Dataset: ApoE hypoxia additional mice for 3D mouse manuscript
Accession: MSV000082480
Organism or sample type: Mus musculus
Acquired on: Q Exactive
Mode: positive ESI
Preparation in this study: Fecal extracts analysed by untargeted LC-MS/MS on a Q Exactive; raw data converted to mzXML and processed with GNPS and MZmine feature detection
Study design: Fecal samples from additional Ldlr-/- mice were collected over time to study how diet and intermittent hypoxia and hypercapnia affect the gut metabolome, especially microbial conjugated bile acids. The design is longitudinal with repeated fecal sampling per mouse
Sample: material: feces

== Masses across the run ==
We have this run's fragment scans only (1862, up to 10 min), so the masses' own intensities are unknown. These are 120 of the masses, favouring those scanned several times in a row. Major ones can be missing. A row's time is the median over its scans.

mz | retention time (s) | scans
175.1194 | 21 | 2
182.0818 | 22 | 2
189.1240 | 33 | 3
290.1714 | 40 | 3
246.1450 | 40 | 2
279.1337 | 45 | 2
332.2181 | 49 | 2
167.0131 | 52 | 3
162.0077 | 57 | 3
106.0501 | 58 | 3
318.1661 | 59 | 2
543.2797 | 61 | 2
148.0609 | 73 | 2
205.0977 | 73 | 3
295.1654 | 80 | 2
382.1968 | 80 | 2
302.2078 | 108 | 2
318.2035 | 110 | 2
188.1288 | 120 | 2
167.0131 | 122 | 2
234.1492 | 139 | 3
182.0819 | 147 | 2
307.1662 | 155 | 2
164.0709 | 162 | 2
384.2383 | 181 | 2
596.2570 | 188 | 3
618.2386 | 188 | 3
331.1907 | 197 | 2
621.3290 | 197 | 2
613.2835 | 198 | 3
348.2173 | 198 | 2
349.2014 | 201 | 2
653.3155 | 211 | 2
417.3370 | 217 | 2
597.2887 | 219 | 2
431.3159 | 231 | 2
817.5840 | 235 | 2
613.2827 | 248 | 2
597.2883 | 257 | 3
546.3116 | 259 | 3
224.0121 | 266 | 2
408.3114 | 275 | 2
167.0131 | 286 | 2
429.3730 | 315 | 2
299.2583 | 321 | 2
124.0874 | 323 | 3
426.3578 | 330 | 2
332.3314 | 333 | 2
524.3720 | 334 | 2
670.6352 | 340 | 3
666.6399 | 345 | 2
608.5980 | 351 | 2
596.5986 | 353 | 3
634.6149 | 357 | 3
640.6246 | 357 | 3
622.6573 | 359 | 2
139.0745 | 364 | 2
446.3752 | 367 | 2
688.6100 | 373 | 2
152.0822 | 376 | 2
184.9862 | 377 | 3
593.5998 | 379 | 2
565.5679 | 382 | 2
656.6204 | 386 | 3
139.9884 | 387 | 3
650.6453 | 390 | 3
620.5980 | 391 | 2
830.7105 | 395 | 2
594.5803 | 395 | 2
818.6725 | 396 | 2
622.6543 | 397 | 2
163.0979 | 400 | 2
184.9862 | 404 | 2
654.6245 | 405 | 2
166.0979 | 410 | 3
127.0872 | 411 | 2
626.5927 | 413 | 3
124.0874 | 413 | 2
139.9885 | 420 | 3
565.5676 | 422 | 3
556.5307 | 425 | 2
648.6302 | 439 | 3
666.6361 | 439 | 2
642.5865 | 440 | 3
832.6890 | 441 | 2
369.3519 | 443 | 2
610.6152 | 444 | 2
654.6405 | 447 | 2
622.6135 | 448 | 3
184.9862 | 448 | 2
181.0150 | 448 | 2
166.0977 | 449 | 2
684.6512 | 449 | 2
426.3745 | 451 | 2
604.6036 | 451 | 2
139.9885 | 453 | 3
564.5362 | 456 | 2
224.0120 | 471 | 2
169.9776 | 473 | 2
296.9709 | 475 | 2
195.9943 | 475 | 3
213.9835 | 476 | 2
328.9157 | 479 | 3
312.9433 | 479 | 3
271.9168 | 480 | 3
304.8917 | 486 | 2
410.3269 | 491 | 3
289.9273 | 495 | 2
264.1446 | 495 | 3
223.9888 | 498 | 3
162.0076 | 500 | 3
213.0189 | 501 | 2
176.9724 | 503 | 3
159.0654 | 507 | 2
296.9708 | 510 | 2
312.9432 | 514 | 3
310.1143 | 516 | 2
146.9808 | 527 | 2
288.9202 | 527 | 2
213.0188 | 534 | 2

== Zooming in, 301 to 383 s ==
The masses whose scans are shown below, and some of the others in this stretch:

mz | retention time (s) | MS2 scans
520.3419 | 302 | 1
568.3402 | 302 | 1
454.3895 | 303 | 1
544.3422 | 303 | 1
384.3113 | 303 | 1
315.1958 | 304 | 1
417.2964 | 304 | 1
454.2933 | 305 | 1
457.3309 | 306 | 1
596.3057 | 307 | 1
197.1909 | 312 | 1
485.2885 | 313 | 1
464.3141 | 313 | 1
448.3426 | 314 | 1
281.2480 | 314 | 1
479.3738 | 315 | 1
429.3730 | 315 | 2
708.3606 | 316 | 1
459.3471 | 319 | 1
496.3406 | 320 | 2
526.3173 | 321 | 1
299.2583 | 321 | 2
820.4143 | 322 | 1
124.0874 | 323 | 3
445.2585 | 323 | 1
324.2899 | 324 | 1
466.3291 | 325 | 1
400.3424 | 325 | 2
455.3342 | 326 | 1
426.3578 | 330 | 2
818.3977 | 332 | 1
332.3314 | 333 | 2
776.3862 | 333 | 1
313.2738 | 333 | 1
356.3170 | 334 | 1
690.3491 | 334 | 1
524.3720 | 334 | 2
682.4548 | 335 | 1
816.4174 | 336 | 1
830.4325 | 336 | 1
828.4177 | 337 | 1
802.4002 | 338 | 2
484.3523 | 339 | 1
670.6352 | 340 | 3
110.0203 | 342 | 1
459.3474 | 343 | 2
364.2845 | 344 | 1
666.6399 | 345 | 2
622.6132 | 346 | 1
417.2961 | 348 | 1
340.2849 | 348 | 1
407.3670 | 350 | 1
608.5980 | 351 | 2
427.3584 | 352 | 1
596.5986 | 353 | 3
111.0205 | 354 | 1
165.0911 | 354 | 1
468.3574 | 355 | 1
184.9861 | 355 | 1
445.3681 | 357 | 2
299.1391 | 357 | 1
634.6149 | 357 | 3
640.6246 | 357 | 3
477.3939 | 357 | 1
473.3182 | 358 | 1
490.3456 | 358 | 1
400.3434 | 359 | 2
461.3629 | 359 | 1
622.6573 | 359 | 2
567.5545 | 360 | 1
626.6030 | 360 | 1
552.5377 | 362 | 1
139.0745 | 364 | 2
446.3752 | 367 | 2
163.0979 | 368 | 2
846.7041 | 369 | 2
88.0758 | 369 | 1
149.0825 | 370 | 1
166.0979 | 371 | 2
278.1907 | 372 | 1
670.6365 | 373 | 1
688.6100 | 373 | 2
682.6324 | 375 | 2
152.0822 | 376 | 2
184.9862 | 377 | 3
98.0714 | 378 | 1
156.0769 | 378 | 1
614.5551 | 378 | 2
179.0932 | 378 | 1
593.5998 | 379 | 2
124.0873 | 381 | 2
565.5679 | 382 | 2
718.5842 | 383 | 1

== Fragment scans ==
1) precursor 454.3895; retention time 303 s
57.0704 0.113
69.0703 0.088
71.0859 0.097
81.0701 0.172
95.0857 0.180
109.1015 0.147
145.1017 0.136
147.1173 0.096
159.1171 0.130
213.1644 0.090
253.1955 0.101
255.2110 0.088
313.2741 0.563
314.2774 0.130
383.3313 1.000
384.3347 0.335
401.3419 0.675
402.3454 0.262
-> [M+NH4]+ of C27H48O4; a weak lead is 5beta-cholestane-3alpha,7alpha,12alpha,26-tetrol, CC(CO)CCCC(C)C1CCC2C3C(O)CC4CC(O)CCC4(C)C3CC(O)C12C or something close to it. (p = 0.59).
Structure candidates for C27H48O4 [M+NH4]+, most likely first: 5beta-cholestane-3alpha,7alpha,12alpha,26-tetrol, CC(CO)CCCC(C)C1CCC2C3C(O)CC4CC(O)CCC4(C)C3CC(O)C12C (0.11); something else (0.89)
Fragment ions: 401.3419: C27H45O2+ (2 H2O + NH3 lost); 383.3313: C27H43O+; 313.2741: C19H37O3+; 213.1644: C16H21+; 159.1171: C12H15+; 147.1173: C11H15+; 145.1017: C11H13+; 109.1015: C8H13+; 95.0857: C7H11+; 81.0701: C6H9+; 71.0859: C5H11+; 69.0703: C5H9+; 57.0704: C4H9+

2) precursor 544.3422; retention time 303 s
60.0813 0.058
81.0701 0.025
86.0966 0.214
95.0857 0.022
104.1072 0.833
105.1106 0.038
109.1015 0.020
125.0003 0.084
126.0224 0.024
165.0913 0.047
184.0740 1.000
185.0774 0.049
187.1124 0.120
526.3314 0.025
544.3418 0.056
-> LPC 20:4, C28H50NO7P, [M+H]+; lysophosphatidylcholine by its class-specific fragments.
Fragment ions: 544.3418: C28H51NO7P+ (precursor); 187.1124: C13H15O+; 184.0740: C5H15NO4P+; 165.0913: C10H13O2+; 125.0003: C2H6O4P+; 104.1072: C5H14NO+; 86.0966: C5H12N+; 60.0813: C3H10N+

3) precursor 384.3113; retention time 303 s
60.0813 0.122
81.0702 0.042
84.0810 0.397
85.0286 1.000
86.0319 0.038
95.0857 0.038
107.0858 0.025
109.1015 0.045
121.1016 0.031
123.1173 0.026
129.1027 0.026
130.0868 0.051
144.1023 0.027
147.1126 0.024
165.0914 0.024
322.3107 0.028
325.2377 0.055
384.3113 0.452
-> Lipid: CAR 15:1 (C22H41NO4, [M+H]+).
Fragment ions: 384.3113: C22H42NO4+ (precursor); 325.2377: C19H33O4+ (C3H9N lost); 130.0868: C6H12NO2+; 109.1015: C8H13+; 85.0286: C4H5O2+; 84.0810: C5H10N+; 81.0702: C6H9+; 60.0813: C3H10N+

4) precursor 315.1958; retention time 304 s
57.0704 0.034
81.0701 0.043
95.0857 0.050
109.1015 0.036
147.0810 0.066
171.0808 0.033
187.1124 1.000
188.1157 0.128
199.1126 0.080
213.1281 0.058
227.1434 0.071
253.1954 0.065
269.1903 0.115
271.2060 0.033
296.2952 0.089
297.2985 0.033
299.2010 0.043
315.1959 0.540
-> C20H26O3, [M+H]+: 1,4a-dimethyl-9-oxo-7-propan-2-yl-3,4,10,10a-tetrahydro-2H-phenanthrene-1-carboxylic acid or an isomer (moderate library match). CC(C)c1ccc2c(c1)C(=O)CC1C(C)(C(=O)O)CCCC21C.
Fragment ions: 315.1959: C20H27O3+ (precursor); 271.2060: C19H27O+ (CO2 lost); 269.1903: C19H25O+ (CH2O2 lost); 253.1954: C19H25+ (CH2O3 lost); 227.1434: C16H19O+ (C4H8O2 lost); 213.1281: C15H17O+; 199.1126: C14H15O+; 187.1124: C13H15O+; 171.0808: C12H11O+; 147.0810: C10H11O+

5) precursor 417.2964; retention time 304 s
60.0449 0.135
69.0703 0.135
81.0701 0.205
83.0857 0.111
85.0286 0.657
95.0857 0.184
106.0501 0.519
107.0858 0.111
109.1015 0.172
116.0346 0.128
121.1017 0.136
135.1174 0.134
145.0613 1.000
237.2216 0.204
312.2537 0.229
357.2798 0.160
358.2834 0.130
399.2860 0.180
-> C21H41N2O6+; most likely C21H40N2O6 as [M+H]+. No structure assigned. (p = 0.97).
Structure candidates for C21H40N2O6 [M+H]+, most likely first: CCCCCCCCCCCCCC(O)CC(=O)NCC(=O)NC(CO)C(=O)O (in silico) (0.08); CC(C)CCCCCCCCCCC(O)CC(=O)NCC(=O)NC(CO)C(=O)O (in silico) (0.05); something else (0.87)
Fragment ions: 399.2860: C21H39N2O5+ (H2O lost); 312.2537: C18H34NO3+; 237.2216: C16H29O+; 145.0613: C5H9N2O3+; 135.1174: C10H15+; 121.1017: C9H13+; 116.0346: C4H6NO3+; 109.1015: C8H13+; 107.0858: C8H11+; 106.0501: C3H8NO3+; 95.0857: C7H11+; 85.0286: C4H5O2+; 83.0857: C6H11+; 81.0701: C6H9+; 69.0703: C5H9+; 60.0449: C2H6NO+

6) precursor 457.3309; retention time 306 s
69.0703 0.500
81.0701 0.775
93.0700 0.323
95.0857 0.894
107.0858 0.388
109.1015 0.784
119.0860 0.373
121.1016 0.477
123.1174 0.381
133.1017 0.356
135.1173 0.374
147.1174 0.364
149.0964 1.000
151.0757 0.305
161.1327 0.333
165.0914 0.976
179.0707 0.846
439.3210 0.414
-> Composition C29H45O4+; not identified further. This scan alone may not settle the call. (p = 0.97).
Fragment ions: 439.3210: C29H43O3+ (H2O lost); 179.0707: C10H11O3+; 165.0914: C10H13O2+; 161.1327: C12H17+; 151.0757: C9H11O2+; 149.0964: C10H13O+; 147.1174: C11H15+; 135.1173: C10H15+; 133.1017: C10H13+; 123.1174: C9H15+; 121.1016: C9H13+; 119.0860: C9H11+; 109.1015: C8H13+; 107.0858: C8H11+; 95.0857: C7H11+; 93.0700: C7H9+; 81.0701: C6H9+; 69.0703: C5H9+

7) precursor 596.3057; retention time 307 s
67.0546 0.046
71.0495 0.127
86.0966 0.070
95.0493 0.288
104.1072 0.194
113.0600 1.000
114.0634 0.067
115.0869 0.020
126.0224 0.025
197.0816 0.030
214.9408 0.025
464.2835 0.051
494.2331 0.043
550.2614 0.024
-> Small ions: 113.0600 C6H9O2+, 104.1072 C5H14NO+, 95.0493 C6H7O+, 86.0966 C5H12N+, 71.0495 C4H7O+. Possible markers: 104.1072 (choline).

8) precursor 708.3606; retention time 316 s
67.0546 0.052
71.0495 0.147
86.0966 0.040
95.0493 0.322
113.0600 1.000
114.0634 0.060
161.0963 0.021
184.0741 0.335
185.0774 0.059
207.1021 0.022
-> Small ions: 113.0600 C6H9O2+, 95.0493 C6H7O+, 71.0495 C4H7O+, 67.0546 C5H7+.

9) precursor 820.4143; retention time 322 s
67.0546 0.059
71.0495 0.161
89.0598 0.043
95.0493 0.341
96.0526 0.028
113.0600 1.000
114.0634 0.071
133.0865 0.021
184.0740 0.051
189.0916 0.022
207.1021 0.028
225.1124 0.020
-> Small ions: 113.0600 C6H9O2+, 95.0493 C6H7O+, 71.0495 C4H7O+, 67.0546 C5H7+.

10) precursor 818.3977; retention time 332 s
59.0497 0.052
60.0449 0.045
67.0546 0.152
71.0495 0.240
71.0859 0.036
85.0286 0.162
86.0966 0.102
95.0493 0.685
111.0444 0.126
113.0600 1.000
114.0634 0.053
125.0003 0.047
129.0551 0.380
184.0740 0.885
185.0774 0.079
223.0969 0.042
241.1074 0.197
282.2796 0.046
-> Small ions: 129.0551 C6H9O3+, 113.0600 C6H9O2+, 111.0444 C6H7O2+, 95.0493 C6H7O+, 86.0966 C5H12N+, 85.0286 C4H5O2+, 71.0495 C4H7O+, 67.0546 C5H7+, 59.0497 C3H7O+.

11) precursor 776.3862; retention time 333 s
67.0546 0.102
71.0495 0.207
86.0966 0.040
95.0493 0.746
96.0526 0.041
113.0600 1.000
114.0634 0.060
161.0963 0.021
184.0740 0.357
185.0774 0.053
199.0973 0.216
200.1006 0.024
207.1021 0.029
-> Small ions: 113.0600 C6H9O2+, 95.0493 C6H7O+, 71.0495 C4H7O+, 67.0546 C5H7+.

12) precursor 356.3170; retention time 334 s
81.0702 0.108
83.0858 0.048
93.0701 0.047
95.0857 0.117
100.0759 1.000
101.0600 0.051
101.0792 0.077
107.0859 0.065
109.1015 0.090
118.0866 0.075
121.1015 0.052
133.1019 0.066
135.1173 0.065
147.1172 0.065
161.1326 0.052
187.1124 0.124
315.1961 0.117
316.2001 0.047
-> [M+H]+ of C21H41NO3; a weak lead is N-Palmitoyl valine, CCCCCCCCCCCCCCCC(=O)NC(C(=O)O)C(C)C or something close to it. (p = 0.56).
Fragment ions: 161.1326: C12H17+; 147.1172: C11H15+; 135.1173: C10H15+; 133.1019: C10H13+; 121.1015: C9H13+; 118.0866: C5H12NO2+; 109.1015: C8H13+; 107.0859: C8H11+; 101.0600: C5H9O2+; 100.0759: C5H10NO+; 95.0857: C7H11+; 93.0701: C7H9+; 83.0858: C6H11+; 81.0702: C6H9+

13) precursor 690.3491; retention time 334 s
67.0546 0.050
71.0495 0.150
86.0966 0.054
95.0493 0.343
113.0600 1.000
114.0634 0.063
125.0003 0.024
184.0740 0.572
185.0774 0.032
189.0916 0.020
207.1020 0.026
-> Formula candidates: C36H52NO12+ 0.57. If C36H52NO12+: assigned product ions: 113.0600 C6H9O2+, 95.0493 C6H7O+, 71.0495 C4H7O+, 67.0546 C5H7+.

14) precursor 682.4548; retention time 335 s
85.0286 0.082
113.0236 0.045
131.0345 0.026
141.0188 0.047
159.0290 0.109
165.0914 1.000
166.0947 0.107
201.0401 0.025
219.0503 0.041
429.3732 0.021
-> C37H64NO10+; most likely C37H60O10 as [M+NH4]+. No structure assigned. (p = 0.87).
Fragment ions: 219.0503: C8H11O7+; 165.0914: C10H13O2+; 159.0290: C6H7O5+; 141.0188: C6H5O4+; 113.0236: C5H5O3+; 85.0286: C4H5O2+

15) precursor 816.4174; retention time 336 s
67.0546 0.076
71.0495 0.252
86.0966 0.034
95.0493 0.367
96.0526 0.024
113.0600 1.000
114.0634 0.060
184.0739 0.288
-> Small ions: 113.0600 C6H9O2+, 95.0493 C6H7O+, 71.0495 C4H7O+, 67.0546 C5H7+.

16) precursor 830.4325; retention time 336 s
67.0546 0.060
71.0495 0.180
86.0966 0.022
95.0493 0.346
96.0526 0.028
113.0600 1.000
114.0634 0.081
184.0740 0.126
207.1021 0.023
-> Small ions: 113.0600 C6H9O2+, 95.0493 C6H7O+, 71.0495 C4H7O+, 67.0546 C5H7+.

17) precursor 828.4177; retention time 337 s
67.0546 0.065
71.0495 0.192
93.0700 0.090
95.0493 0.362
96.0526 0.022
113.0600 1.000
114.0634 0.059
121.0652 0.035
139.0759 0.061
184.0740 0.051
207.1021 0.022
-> Small ions: 139.0759 C8H11O2+, 113.0600 C6H9O2+, 95.0493 C6H7O+, 93.0700 C7H9+, 71.0495 C4H7O+, 67.0546 C5H7+.

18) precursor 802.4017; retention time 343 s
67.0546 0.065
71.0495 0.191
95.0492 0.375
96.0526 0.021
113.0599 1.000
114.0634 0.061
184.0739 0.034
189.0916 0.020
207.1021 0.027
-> Small ions: 113.0599 C6H9O2+, 95.0492 C6H7O+, 71.0495 C4H7O+, 67.0546 C5H7+.

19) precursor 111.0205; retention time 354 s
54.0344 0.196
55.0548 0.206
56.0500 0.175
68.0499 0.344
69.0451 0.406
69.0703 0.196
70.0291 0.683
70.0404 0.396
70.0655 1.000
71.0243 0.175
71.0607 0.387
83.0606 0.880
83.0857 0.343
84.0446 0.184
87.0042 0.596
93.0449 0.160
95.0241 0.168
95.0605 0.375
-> Small ions: 95.0241 C4H3N2O+, 71.0243 C2H3N2O+.

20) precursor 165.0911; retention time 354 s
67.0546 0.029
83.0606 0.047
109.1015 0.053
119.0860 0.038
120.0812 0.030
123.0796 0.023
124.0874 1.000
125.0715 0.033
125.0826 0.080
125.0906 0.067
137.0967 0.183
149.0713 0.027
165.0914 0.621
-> C10H13O2+; most likely C10H12O2 as [M+H]+. No structure assigned.

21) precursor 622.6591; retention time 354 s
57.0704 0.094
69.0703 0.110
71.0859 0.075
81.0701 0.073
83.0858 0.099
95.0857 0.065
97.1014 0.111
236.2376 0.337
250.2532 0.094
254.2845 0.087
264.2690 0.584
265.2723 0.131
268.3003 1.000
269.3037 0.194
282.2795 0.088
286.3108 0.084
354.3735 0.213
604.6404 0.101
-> Small ions: 97.1014 C7H13+, 95.0857 C7H11+, 83.0858 C6H11+, 81.0701 C6H9+, 71.0859 C5H11+, 69.0703 C5H9+, 57.0704 C4H9+.

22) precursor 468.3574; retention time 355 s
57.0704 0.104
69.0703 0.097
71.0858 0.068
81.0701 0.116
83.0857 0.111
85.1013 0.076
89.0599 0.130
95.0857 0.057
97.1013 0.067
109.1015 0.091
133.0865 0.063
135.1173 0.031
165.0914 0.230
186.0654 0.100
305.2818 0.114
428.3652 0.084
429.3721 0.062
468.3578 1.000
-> Small ions: 135.1173 C10H15+, 133.0865 C6H13O3+, 109.1015 C8H13+, 97.1013 C7H13+, 95.0857 C7H11+, 89.0599 C4H9O2+, 85.1013 C6H13+, 83.0857 C6H11+, 81.0701 C6H9+, 71.0858 C5H11+, 69.0703 C5H9+, 57.0704 C4H9+. Possible markers: 133.0865 (polyethylene glycol unit), 89.0599 (polyethylene glycol unit).

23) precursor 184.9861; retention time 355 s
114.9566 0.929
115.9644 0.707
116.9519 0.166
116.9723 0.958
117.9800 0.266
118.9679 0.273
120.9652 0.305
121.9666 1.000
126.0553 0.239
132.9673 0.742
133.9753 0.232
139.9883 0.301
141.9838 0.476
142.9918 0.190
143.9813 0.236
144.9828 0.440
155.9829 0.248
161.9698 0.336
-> Reads as inorganic or metal-containing ion. (p = 0.80)

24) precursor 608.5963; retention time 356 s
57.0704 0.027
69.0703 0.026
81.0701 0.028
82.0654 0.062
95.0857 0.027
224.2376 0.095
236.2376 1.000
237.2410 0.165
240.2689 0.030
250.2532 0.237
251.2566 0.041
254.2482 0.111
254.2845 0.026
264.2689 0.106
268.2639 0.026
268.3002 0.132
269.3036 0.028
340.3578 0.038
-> C39H78NO3+; most likely C39H77NO3 as [M+H]+. No structure assigned. (p = 0.93). Class: Sphingolipids.
Fragment ions: 268.3002: C18H38N+; 264.2689: C18H34N+; 254.2482: C16H32NO+; 250.2532: C17H32N+; 236.2376: C16H30N+; 224.2376: C15H30N+; 82.0654: C5H8N+

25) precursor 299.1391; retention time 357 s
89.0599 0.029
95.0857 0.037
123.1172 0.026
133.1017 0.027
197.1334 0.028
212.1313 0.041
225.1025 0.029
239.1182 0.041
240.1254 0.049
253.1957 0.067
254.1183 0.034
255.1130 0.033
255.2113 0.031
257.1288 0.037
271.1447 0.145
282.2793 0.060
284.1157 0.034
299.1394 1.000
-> Best ion formula, uncertain: C17H19N2O3+. This scan alone may not settle the call. (p = 0.72).
Fragment ions: 299.1394: C17H19N2O3+ (precursor); 284.1157: C16H16N2O3+•; 271.1447: C16H19N2O2+ (CO lost); 257.1288: C15H17N2O2+ (C2H2O lost); 255.1130: C15H15N2O2+ (C2H4O lost); 254.1183: C16H16NO2+ (CH3NO lost); 240.1254: C15H16N2O+•; 239.1182: C15H15N2O+ (C2H4O2 lost); 225.1025: C14H13N2O+ (C3H6O2 lost); 212.1313: C14H16N2+•; 197.1334: C15H17+; 133.1017: C10H13+; 123.1172: C9H15+; 95.0857: C7H11+

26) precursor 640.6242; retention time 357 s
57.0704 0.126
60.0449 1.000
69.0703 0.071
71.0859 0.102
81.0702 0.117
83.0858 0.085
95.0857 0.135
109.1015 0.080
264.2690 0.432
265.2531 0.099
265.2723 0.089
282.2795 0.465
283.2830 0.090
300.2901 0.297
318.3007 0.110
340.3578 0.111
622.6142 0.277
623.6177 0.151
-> A weak lead: Cer 40:0;O3, C40H81NO4, [M+H]+. (p = 0.51).
Fragment ions: 622.6142: C40H80NO3+ (H2O lost); 340.3578: C22H46NO+; 318.3007: C18H40NO3+; 300.2901: C18H38NO2+; 282.2795: C18H36NO+; 265.2531: C18H33O+; 264.2690: C18H34N+; 109.1015: C8H13+; 95.0857: C7H11+; 83.0858: C6H11+; 81.0702: C6H9+; 71.0859: C5H11+; 69.0703: C5H9+; 60.0449: C2H6NO+; 57.0704: C4H9+

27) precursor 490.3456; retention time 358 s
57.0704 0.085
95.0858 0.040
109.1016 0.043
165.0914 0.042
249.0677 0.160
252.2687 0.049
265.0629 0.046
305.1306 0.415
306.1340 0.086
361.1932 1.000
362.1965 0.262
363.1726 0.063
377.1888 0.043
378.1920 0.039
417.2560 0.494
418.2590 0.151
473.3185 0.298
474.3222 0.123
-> Best ion formula, uncertain: C29H49NO3P+. This ion alone may not settle the call. (p = 0.85).
Fragment ions: 473.3185: C29H46O3P+ (NH3 lost); 417.2560: C25H38O3P+ (C4H11N lost); 361.1932: C21H30O3P+; 305.1306: C17H22O3P+; 252.2687: C17H34N+; 249.0677: C13H14O3P+; 109.1016: C8H13+; 57.0704: C4H9+

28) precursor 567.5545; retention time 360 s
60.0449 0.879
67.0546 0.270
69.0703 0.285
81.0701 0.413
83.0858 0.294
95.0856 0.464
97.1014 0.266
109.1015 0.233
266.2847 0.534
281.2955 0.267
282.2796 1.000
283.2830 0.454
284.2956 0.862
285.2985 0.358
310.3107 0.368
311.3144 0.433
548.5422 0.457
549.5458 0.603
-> Probably Cer 36:1;O2, C36H71NO3, as [M+H]+. What was isolated is the M+1 isotope of that ion. (p = 0.88)

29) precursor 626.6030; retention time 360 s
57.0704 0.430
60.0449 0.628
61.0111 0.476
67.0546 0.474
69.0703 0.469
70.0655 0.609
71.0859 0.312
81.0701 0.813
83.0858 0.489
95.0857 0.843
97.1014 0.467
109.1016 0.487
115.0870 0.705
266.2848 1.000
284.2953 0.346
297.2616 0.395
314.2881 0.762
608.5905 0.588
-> Small ions: 115.0870 C5H11N2O+, 109.1016 C8H13+, 97.1014 C7H13+, 95.0857 C7H11+, 83.0858 C6H11+, 81.0701 C6H9+, 71.0859 C5H11+, 70.0655 C4H8N+, 69.0703 C5H9+, 67.0546 C5H7+, 60.0449 C2H6NO+, 57.0704 C4H9+. Possible markers: 70.0655 (proline immonium).

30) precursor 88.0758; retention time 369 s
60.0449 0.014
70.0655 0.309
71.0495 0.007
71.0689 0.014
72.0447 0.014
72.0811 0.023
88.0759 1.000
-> C4H10NO+; most likely C4H9NO as [M+H]+. No structure assigned. (p = 0.98).
Structure candidates for C4H9NO [M+H]+, most likely first: 4-Aminobutanal, NCCCC=O (0.10); something else (0.90)
Fragment ions: 88.0759: C4H10NO+ (precursor); 72.0447: C3H6NO+ (CH4 lost); 70.0655: C4H8N+ (H2O lost); 60.0449: C2H6NO+ (C2H4 lost)

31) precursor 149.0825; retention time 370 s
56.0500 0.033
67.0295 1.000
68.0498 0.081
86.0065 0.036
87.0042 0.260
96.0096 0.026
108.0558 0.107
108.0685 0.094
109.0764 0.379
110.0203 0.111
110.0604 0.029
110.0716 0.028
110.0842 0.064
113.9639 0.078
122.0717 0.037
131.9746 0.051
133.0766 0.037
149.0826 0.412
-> Composition C7H9N4+; not identified further. (p = 0.99).
Structure candidates for C7H8N4 [M+H]+, most likely first: (2,6-dimethylpyrimidin-4-yl)cyanamide, Cc1cc(NC#N)nc(C)n1 (0.07); 5,7-dimethyl-[1,2,4]triazolo[1,5-a]pyrimidine, Cc1cc(C)n2ncnc2n1 (0.03); something else (0.90)
Fragment ions: 149.0826: C7H9N4+ (precursor); 109.0764: C6H9N2+ (CN2 lost); 108.0558: C5H6N3+ (C2H3N lost); 68.0498: C4H6N+ (C3H3N3 lost); 67.0295: C3H3N2+ (C4H6N2 lost)

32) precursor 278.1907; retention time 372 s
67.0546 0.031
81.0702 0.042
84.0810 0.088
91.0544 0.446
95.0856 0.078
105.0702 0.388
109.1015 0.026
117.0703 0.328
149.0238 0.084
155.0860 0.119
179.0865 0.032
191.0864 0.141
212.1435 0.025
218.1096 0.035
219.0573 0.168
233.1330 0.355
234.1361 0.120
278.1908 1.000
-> Formula C20H23N, ion [M+H]+. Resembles Amitriptyline (CN(C)CCC=C1c2ccccc2CCc2ccccc21) but not peak for peak; possibly an isomer.
Fragment ions: 278.1908: C20H24N+ (precursor); 233.1330: C18H17+ (C2H7N lost); 191.0864: C15H11+ (C5H13N lost); 179.0865: C14H11+ (C6H13N lost); 155.0860: C12H11+; 117.0703: C9H9+; 105.0702: C8H9+; 91.0544: C7H7+; 84.0810: C5H10N+

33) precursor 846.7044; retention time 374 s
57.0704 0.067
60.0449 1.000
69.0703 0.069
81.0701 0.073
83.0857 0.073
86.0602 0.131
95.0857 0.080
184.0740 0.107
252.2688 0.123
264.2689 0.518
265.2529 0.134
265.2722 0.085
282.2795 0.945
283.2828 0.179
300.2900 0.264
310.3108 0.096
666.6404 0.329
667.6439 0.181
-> C48H96NO10+; most likely C48H95NO10 as [M+H]+. No structure assigned. (p = 0.96).
Fragment ions: 666.6404: C42H84NO4+; 310.3108: C20H40NO+; 300.2900: C18H38NO2+; 282.2795: C18H36NO+; 265.2529: C18H33O+; 264.2689: C18H34N+; 252.2688: C17H34N+; 95.0857: C7H11+; 86.0602: C4H8NO+; 83.0857: C6H11+; 81.0701: C6H9+; 69.0703: C5H9+; 60.0449: C2H6NO+; 57.0704: C4H9+

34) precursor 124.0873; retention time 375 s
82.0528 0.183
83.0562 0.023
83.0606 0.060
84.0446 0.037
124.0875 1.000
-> Composition C6H10N3+; not identified further. (p = 0.97).
Fragment ions: 124.0875: C6H10N3+ (precursor); 83.0606: C4H7N2+ (C2H3N lost)

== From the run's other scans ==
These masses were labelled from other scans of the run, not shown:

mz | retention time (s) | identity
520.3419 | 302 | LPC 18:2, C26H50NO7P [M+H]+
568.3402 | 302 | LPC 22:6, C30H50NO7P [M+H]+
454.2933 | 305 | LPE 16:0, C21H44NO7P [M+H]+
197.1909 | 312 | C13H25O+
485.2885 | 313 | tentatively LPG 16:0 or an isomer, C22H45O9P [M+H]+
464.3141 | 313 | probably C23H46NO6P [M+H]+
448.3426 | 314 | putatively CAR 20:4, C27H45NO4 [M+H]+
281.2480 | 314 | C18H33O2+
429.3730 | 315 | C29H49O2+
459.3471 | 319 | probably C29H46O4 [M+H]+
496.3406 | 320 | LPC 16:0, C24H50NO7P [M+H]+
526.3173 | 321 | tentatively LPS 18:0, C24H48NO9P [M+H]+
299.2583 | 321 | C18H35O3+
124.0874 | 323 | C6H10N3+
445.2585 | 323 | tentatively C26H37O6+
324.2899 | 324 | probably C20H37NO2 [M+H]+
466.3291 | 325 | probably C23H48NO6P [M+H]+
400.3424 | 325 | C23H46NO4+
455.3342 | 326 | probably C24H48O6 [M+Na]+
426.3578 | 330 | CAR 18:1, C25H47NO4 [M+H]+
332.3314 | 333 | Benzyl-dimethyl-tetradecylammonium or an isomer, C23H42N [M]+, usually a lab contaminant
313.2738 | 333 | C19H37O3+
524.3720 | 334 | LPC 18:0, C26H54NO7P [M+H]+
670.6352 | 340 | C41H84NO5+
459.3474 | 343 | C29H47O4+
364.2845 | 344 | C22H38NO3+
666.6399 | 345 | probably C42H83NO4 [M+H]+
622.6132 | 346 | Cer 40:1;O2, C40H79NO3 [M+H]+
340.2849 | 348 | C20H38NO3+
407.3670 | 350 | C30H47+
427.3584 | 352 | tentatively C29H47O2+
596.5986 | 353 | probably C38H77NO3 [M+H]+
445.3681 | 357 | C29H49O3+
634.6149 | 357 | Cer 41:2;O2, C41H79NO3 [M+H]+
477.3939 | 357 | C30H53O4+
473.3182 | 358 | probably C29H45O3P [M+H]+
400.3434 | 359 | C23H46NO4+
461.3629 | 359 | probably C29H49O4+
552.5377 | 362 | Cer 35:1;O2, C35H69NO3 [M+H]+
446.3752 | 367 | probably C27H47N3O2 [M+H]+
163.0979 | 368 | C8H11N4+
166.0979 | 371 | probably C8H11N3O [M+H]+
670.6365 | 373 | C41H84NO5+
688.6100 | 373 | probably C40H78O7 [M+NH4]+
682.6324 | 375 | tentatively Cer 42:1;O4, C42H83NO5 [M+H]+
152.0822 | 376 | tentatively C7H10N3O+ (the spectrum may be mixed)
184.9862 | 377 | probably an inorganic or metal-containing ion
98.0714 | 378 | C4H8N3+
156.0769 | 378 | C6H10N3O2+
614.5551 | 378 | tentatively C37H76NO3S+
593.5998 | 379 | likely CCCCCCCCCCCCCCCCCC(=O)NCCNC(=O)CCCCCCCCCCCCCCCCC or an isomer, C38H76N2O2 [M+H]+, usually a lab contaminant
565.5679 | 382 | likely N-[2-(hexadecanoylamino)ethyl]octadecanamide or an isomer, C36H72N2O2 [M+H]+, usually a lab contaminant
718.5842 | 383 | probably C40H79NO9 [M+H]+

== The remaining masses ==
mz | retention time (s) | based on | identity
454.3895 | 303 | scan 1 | tentatively 5beta-cholestane-3alpha,7alpha,12alpha,26-tetrol or an isomer, C27H48O4 [M+NH4]+
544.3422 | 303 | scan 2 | LPC 20:4, C28H50NO7P [M+H]+
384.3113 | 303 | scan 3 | CAR 15:1, C22H41NO4 [M+H]+
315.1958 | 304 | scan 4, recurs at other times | tentatively 1,4a-dimethyl-9-oxo-7-propan-2-yl-3,4,10,10a-tetrahydro-2H-phenanthrene-1-carboxylic acid or an isomer, C20H26O3 [M+H]+ (perhaps background, or a peak's tail)
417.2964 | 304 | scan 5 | probably C21H40N2O6 [M+H]+
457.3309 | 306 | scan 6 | probably C29H45O4+
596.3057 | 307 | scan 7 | unknown
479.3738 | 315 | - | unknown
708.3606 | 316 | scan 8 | unknown
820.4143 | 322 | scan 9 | unknown
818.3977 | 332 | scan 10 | unknown
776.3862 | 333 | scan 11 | unknown
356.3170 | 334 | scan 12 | tentatively N-Palmitoyl valine or an isomer, C21H41NO3 [M+H]+
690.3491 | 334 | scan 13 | unknown
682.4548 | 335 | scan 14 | probably C37H60O10 [M+NH4]+
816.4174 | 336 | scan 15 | unknown
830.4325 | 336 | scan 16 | unknown
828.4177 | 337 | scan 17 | unknown
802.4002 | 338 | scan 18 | unknown
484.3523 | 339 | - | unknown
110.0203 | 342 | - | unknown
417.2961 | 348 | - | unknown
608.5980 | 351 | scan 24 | probably C39H77NO3 [M+H]+
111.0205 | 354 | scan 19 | unknown
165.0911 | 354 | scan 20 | probably C10H12O2 [M+H]+
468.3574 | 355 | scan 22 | unknown
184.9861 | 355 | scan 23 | probably an inorganic or metal-containing ion
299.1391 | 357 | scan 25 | tentatively C17H19N2O3+
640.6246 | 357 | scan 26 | tentatively Cer 40:0;O3, C40H81NO4 [M+H]+
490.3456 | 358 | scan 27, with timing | probably [M+NH4]+ of the molecule that gives 473.3182 (C29H45O3P)
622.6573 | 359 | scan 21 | unknown
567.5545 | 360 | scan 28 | perhaps an isotope peak of C36H72NO3+
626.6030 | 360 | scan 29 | unknown
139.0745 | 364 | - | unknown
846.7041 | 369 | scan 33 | probably C48H95NO10 [M+H]+
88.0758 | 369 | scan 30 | probably C4H9NO [M+H]+
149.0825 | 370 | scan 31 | C7H9N4+
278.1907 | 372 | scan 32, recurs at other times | tentatively Amitriptyline or an isomer, C20H23N [M+H]+ (perhaps background, or a peak's tail)
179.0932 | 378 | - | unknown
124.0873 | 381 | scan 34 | C6H10N3+

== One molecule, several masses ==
- At 358 s, 2 masses probably come from one molecule, C29H45O3P: 473.3182 [M+H]+ and 490.3456 [M+NH4]+.